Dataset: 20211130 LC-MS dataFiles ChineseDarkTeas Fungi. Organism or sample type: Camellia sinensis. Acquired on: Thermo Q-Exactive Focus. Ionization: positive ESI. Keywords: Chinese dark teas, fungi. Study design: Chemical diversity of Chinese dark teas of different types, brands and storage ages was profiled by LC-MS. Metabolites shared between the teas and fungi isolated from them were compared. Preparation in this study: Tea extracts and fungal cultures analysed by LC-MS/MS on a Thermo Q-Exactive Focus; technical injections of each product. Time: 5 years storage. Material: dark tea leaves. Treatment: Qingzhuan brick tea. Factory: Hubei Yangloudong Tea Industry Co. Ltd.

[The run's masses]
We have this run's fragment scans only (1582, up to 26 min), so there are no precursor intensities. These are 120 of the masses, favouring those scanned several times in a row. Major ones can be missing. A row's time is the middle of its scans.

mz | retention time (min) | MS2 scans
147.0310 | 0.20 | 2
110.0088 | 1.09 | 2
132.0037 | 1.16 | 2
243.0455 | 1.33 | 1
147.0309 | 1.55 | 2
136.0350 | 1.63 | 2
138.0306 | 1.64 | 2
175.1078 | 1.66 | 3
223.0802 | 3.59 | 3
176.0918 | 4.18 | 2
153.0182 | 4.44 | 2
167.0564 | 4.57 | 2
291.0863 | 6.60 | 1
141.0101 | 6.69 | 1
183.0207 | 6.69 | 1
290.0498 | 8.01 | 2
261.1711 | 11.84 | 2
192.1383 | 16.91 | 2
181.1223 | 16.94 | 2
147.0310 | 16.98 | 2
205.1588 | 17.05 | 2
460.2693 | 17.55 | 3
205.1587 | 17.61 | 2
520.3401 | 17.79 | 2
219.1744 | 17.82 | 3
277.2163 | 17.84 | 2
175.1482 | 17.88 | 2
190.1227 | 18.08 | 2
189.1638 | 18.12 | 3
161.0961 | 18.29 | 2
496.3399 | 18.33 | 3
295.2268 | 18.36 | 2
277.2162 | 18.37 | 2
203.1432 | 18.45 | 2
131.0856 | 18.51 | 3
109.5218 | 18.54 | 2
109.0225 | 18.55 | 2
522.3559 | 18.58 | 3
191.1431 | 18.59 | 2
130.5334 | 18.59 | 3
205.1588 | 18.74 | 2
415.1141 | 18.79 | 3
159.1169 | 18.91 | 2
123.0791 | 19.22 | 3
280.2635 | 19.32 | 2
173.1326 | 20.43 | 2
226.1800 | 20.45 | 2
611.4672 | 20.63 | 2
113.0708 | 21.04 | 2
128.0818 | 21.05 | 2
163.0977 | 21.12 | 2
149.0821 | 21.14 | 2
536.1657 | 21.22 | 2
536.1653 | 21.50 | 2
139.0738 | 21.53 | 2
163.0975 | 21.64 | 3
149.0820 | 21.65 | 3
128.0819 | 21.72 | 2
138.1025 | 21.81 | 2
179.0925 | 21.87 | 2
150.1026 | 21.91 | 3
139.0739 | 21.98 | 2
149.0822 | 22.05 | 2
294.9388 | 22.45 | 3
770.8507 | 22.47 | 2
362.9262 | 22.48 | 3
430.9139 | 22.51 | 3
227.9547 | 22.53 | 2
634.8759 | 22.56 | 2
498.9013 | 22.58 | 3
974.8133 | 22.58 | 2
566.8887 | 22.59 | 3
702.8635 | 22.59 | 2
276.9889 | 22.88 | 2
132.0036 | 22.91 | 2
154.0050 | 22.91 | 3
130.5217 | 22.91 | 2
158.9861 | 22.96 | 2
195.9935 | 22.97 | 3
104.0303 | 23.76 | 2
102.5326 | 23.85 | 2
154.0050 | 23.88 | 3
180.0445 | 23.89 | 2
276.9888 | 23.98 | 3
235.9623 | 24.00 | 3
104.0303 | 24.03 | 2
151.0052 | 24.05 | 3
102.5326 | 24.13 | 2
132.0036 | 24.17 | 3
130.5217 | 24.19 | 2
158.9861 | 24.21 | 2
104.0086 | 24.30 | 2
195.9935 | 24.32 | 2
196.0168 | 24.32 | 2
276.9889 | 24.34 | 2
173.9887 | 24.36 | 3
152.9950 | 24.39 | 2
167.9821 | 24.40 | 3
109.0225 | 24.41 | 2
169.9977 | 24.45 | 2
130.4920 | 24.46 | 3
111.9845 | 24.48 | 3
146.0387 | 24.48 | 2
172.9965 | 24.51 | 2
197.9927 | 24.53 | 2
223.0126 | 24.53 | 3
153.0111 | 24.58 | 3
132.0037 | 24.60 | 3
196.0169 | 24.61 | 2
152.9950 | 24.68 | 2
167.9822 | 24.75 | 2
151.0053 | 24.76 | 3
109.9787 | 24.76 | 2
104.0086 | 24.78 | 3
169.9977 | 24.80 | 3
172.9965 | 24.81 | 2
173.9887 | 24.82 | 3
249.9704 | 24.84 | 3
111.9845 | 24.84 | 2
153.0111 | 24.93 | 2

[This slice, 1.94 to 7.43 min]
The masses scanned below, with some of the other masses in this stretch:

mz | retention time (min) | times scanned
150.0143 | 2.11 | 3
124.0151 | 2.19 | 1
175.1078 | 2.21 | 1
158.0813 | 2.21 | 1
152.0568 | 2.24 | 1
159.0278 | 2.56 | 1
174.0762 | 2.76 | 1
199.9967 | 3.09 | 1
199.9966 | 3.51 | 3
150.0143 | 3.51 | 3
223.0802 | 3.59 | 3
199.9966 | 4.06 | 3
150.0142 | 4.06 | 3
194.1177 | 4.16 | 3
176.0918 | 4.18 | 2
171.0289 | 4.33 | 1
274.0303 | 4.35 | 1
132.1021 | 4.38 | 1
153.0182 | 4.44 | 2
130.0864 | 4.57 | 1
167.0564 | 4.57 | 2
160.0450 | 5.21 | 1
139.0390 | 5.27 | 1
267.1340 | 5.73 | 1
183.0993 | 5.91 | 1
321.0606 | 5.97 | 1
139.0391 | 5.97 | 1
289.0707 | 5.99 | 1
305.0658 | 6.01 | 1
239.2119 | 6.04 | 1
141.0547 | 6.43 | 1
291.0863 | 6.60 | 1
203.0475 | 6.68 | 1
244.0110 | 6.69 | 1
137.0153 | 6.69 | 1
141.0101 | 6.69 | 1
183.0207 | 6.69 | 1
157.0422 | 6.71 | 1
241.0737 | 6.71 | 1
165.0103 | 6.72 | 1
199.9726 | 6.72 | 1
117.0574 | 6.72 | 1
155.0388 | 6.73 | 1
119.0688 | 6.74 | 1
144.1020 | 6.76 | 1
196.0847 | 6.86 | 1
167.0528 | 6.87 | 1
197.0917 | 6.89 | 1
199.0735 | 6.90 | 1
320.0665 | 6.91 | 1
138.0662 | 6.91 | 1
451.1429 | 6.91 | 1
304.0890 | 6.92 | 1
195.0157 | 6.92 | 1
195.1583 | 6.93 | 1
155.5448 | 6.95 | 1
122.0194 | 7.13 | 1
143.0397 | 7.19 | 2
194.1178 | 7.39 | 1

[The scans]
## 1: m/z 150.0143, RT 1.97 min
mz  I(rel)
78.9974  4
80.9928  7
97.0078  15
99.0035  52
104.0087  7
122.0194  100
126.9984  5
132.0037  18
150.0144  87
Precursor loses H2O to 132.0037, CO to 122.0194.

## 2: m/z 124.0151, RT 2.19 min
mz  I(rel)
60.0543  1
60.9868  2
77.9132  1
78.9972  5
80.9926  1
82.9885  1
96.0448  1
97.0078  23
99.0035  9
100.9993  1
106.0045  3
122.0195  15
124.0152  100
Precursor loses H2O to 106.0045.

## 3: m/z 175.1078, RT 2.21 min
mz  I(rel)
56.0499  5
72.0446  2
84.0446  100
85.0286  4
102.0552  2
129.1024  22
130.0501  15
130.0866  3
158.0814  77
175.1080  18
Theanine, C7H14N2O3, [M+H]+, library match (level 2). SMILES CCN=C(O)CCC(N)C(=O)O Alternative with the same formula: N-Alpha-Acetyl-Ornithine (CC(=O)NC(CCCN)C(=O)O). Compound class: Organic acids and derivatives / Carboxylic acids and derivatives.
Assigned peaks: 175.1080 C7H15N2O3+ precursor | 158.0814 C7H12NO3+ (loss of NH3) | 130.0866 C6H12NO2+ (loss of CH3NO) | 130.0501 C5H8NO3+ (loss of C2H7N) | 129.1024 C6H13N2O+ (loss of CH2O2) | 102.0552 C4H8NO2+ (loss of C3H7NO) | 85.0286 C4H5O2+ (loss of C3H10N2O) | 84.0446 C4H6NO+ (loss of C3H9NO2) | 72.0446 C3H6NO+ | 56.0499 C3H6N+

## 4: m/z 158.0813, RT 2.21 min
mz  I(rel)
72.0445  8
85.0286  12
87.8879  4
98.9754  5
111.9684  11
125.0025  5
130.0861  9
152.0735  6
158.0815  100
Elutes with scan 3, and the two masses fit one molecule, C7H14N2O3, as [M+H]+ there and [M+H-NH3]+ here. That would make the ion C7H12NO3+.

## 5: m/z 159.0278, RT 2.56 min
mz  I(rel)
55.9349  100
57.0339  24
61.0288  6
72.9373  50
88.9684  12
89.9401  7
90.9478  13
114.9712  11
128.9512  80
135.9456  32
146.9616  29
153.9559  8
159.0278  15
Likely inorganic or metal-containing ion. (p = 0.80)

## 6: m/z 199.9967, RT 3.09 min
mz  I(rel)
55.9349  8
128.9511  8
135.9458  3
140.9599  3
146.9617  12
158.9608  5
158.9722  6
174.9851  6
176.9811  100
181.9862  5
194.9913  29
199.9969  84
Likely inorganic or metal-containing ion. (p = 0.80)

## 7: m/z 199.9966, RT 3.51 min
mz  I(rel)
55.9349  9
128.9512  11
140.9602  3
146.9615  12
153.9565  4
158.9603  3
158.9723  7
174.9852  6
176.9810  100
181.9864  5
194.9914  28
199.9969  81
Likely inorganic or metal-containing ion. (p = 0.80)

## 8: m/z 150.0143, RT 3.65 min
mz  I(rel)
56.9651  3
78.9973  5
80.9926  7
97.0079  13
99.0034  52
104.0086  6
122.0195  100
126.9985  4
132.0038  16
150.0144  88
Precursor loses H2O to 132.0038, CO to 122.0195.

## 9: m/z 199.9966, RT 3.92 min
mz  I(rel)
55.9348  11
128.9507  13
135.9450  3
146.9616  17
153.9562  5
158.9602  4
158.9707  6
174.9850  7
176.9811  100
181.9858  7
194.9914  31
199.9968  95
Likely inorganic or metal-containing ion. (p = 0.80)

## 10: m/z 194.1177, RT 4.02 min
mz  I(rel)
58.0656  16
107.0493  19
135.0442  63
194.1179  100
Likely formula C11H16NO2 ([M]+, ion C11H16NO2+). (p = 0.88).
Assigned peaks: 194.1179 C11H16NO2+ precursor | 135.0442 C8H7O2+ (loss of C3H9N) | 107.0493 C7H7O+ (loss of C4H9NO) | 58.0656 C3H8N+
Chance of each structure for C11H16NO2 [M]+: 52% (4-carboxyphenyl)methyl-trimethylazanium, C[N+](C)(C)Cc1ccc(C(=O)O)cc1 | 6% (3-carboxyphenyl)methyl-trimethylazanium, C[N+](C)(C)Cc1cccc(C(=O)O)c1 | 42% other

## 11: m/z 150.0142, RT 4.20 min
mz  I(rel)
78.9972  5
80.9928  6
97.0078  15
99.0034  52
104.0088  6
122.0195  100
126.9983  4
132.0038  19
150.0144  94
Precursor loses H2O to 132.0038, CO to 122.0195.

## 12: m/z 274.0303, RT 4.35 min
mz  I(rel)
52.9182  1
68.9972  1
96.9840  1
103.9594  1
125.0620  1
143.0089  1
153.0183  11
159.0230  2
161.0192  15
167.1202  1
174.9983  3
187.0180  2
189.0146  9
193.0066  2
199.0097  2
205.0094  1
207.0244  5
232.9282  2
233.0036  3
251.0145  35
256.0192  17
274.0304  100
Probably not a sample metabolite as such: calcium adduct ion, CaC8H14N2O4S+. (p = 0.72)

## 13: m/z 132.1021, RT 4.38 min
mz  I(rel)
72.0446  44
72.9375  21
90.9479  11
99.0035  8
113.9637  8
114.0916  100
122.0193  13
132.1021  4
[M+H]+ of C6H13NO2; a weak lead is 4-hydroxy-N,N-dimethylbutanamide, CN(C)C(=O)CCCO or something close to it. (p = 0.55).
Assigned peaks: 132.1021 C6H14NO2+ precursor | 114.0916 C6H12NO+ (loss of H2O) | 72.0446 C3H6NO+ (loss of C3H8O)

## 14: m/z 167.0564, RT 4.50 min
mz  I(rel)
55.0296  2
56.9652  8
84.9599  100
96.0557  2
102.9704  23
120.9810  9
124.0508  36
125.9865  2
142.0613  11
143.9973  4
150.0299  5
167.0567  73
Likely formula C6H6N4O2 ([M+H]+, ion C6H7N4O2+). Much of the strong signal is not assigned to this ion.

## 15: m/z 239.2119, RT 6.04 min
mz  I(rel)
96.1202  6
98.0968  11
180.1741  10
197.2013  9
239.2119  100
Likely formula C14H26N2O ([M+H]+, ion C14H27N2O+). (p = 0.91).
Assigned peaks: 239.2119 C14H27N2O+ precursor | 197.2013 C12H25N2+ (loss of C2H2O) | 180.1741 C12H22N+ (loss of C2H5NO) | 98.0968 C6H12N+

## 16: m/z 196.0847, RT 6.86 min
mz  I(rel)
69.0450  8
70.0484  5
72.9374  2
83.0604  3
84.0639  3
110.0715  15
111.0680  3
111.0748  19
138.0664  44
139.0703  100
Small ions: 138.0664 C6H8N3O+, 110.0715 C5H8N3+, 69.0450 C3H5N2+. Commonly read as 110.0715 (histidine immonium), though other structures fit.

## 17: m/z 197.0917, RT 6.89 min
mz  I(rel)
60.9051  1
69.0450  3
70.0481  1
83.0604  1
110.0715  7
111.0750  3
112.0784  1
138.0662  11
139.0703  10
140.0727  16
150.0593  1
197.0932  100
Small ions: 138.0662 C6H8N3O+, 83.0604 C4H7N2+, 69.0450 C3H5N2+.

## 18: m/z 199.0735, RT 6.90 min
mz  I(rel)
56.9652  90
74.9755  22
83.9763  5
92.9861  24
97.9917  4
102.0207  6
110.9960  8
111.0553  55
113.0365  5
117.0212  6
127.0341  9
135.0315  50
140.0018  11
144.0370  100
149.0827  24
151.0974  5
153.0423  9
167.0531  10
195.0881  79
Small ions: 149.0827 C7H9N4+.

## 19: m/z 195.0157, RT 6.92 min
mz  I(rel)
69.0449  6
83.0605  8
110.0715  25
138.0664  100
Small ions: 83.0605 C4H7N2+, 69.0449 C3H5N2+.

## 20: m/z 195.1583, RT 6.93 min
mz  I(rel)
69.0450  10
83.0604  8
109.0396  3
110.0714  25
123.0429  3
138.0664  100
No confident match or formula.

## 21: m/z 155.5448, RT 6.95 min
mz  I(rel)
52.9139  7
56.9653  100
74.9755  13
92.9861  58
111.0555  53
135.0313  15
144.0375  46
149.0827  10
No annotation.

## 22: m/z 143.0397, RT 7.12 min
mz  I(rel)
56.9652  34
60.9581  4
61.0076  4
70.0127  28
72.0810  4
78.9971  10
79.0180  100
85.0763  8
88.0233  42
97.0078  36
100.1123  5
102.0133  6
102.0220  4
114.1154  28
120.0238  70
Unknown.

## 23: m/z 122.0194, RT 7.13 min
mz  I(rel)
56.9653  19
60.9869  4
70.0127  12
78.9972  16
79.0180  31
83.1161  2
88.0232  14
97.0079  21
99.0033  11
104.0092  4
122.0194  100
Precursor loses H2O to 104.0092.

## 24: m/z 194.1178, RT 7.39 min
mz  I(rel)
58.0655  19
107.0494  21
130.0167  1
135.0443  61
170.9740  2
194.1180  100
Likely formula C11H16NO2 ([M]+, ion C11H16NO2+). (p = 0.87).
Assigned peaks: 194.1180 C11H16NO2+ precursor | 135.0443 C8H7O2+ (loss of C3H9N) | 107.0494 C7H7O+ (loss of C4H9NO) | 58.0655 C3H8N+
Chance of each structure for C11H16NO2 [M]+: 52% (4-carboxyphenyl)methyl-trimethylazanium, C[N+](C)(C)Cc1ccc(C(=O)O)cc1 | 6% (3-carboxyphenyl)methyl-trimethylazanium, C[N+](C)(C)Cc1cccc(C(=O)O)c1 | 42% other

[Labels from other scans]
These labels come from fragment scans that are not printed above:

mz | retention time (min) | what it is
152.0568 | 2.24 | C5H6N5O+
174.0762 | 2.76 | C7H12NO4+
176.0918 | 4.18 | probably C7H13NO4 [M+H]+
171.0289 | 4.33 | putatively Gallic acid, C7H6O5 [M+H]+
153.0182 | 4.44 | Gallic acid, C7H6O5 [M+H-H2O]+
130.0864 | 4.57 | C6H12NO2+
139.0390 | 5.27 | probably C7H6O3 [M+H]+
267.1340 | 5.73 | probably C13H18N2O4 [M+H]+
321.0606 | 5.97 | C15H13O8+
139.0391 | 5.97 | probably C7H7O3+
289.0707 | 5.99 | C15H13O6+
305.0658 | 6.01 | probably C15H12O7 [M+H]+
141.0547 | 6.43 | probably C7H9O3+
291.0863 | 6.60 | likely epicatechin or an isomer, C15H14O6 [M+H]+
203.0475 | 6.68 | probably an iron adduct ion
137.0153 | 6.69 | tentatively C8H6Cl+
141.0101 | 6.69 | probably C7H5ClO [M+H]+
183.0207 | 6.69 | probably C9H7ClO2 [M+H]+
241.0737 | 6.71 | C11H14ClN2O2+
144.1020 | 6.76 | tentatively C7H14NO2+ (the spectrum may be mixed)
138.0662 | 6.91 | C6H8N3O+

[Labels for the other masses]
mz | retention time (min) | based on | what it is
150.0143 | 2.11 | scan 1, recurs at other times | unknown (perhaps background, or a peak's tail)
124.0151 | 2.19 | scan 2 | unknown
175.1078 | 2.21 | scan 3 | putatively Theanine or an isomer, C7H14N2O3 [M+H]+
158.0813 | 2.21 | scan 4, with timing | probably [M+H-NH3]+ of the molecule that gives 175.1078 (putatively Theanine or an isomer)
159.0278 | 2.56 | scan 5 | probably an inorganic or metal-containing ion
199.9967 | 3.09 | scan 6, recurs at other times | probably an inorganic or metal-containing ion (perhaps background, or a peak's tail)
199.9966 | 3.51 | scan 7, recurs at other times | probably an inorganic or metal-containing ion (perhaps background, or a peak's tail)
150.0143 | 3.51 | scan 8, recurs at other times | unknown (perhaps background, or a peak's tail)
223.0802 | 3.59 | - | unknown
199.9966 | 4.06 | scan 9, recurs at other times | probably an inorganic or metal-containing ion (perhaps background, or a peak's tail)
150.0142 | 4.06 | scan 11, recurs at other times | unknown (perhaps background, or a peak's tail)
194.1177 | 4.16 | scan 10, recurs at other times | probably C11H16NO2 [M]+ (perhaps background, or a peak's tail)
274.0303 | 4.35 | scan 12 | probably a calcium adduct ion
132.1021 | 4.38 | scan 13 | tentatively 4-hydroxy-N,N-dimethylbutanamide or an isomer, C6H13NO2 [M+H]+
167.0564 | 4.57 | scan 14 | probably C6H6N4O2 [M+H]+ (the spectrum may be mixed)
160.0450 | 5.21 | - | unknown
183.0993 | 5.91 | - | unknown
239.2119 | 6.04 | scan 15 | probably C14H26N2O [M+H]+
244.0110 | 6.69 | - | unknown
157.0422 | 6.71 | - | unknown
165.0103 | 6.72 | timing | probably [M+H-H2O]+ of the molecule that gives 183.0207 (C9H7ClO2)
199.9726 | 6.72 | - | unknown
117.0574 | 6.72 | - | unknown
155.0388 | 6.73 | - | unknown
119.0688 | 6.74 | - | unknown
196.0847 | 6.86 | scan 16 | unknown
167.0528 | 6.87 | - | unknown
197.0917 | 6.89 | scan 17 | unknown
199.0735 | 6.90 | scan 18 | unknown
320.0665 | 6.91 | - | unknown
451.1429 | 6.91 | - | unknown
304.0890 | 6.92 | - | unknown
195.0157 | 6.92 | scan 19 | unknown
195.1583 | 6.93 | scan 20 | unknown
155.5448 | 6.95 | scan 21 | unknown
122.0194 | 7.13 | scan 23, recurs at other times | unknown (perhaps background, or a peak's tail)
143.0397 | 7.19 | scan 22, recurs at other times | unknown (perhaps background, or a peak's tail)
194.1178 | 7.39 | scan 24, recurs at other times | probably C11H16NO2 [M]+ (perhaps background, or a peak's tail)

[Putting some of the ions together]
- At 2.21 min, 2 masses probably come from one molecule, putatively Theanine or an isomer (C7H14N2O3): 175.1078 [M+H]+ and 158.0813 [M+H-NH3]+.
- At 6.69 min, 2 masses probably come from one molecule, C9H7ClO2: 183.0207 [M+H]+ and 165.0103 [M+H-H2O]+.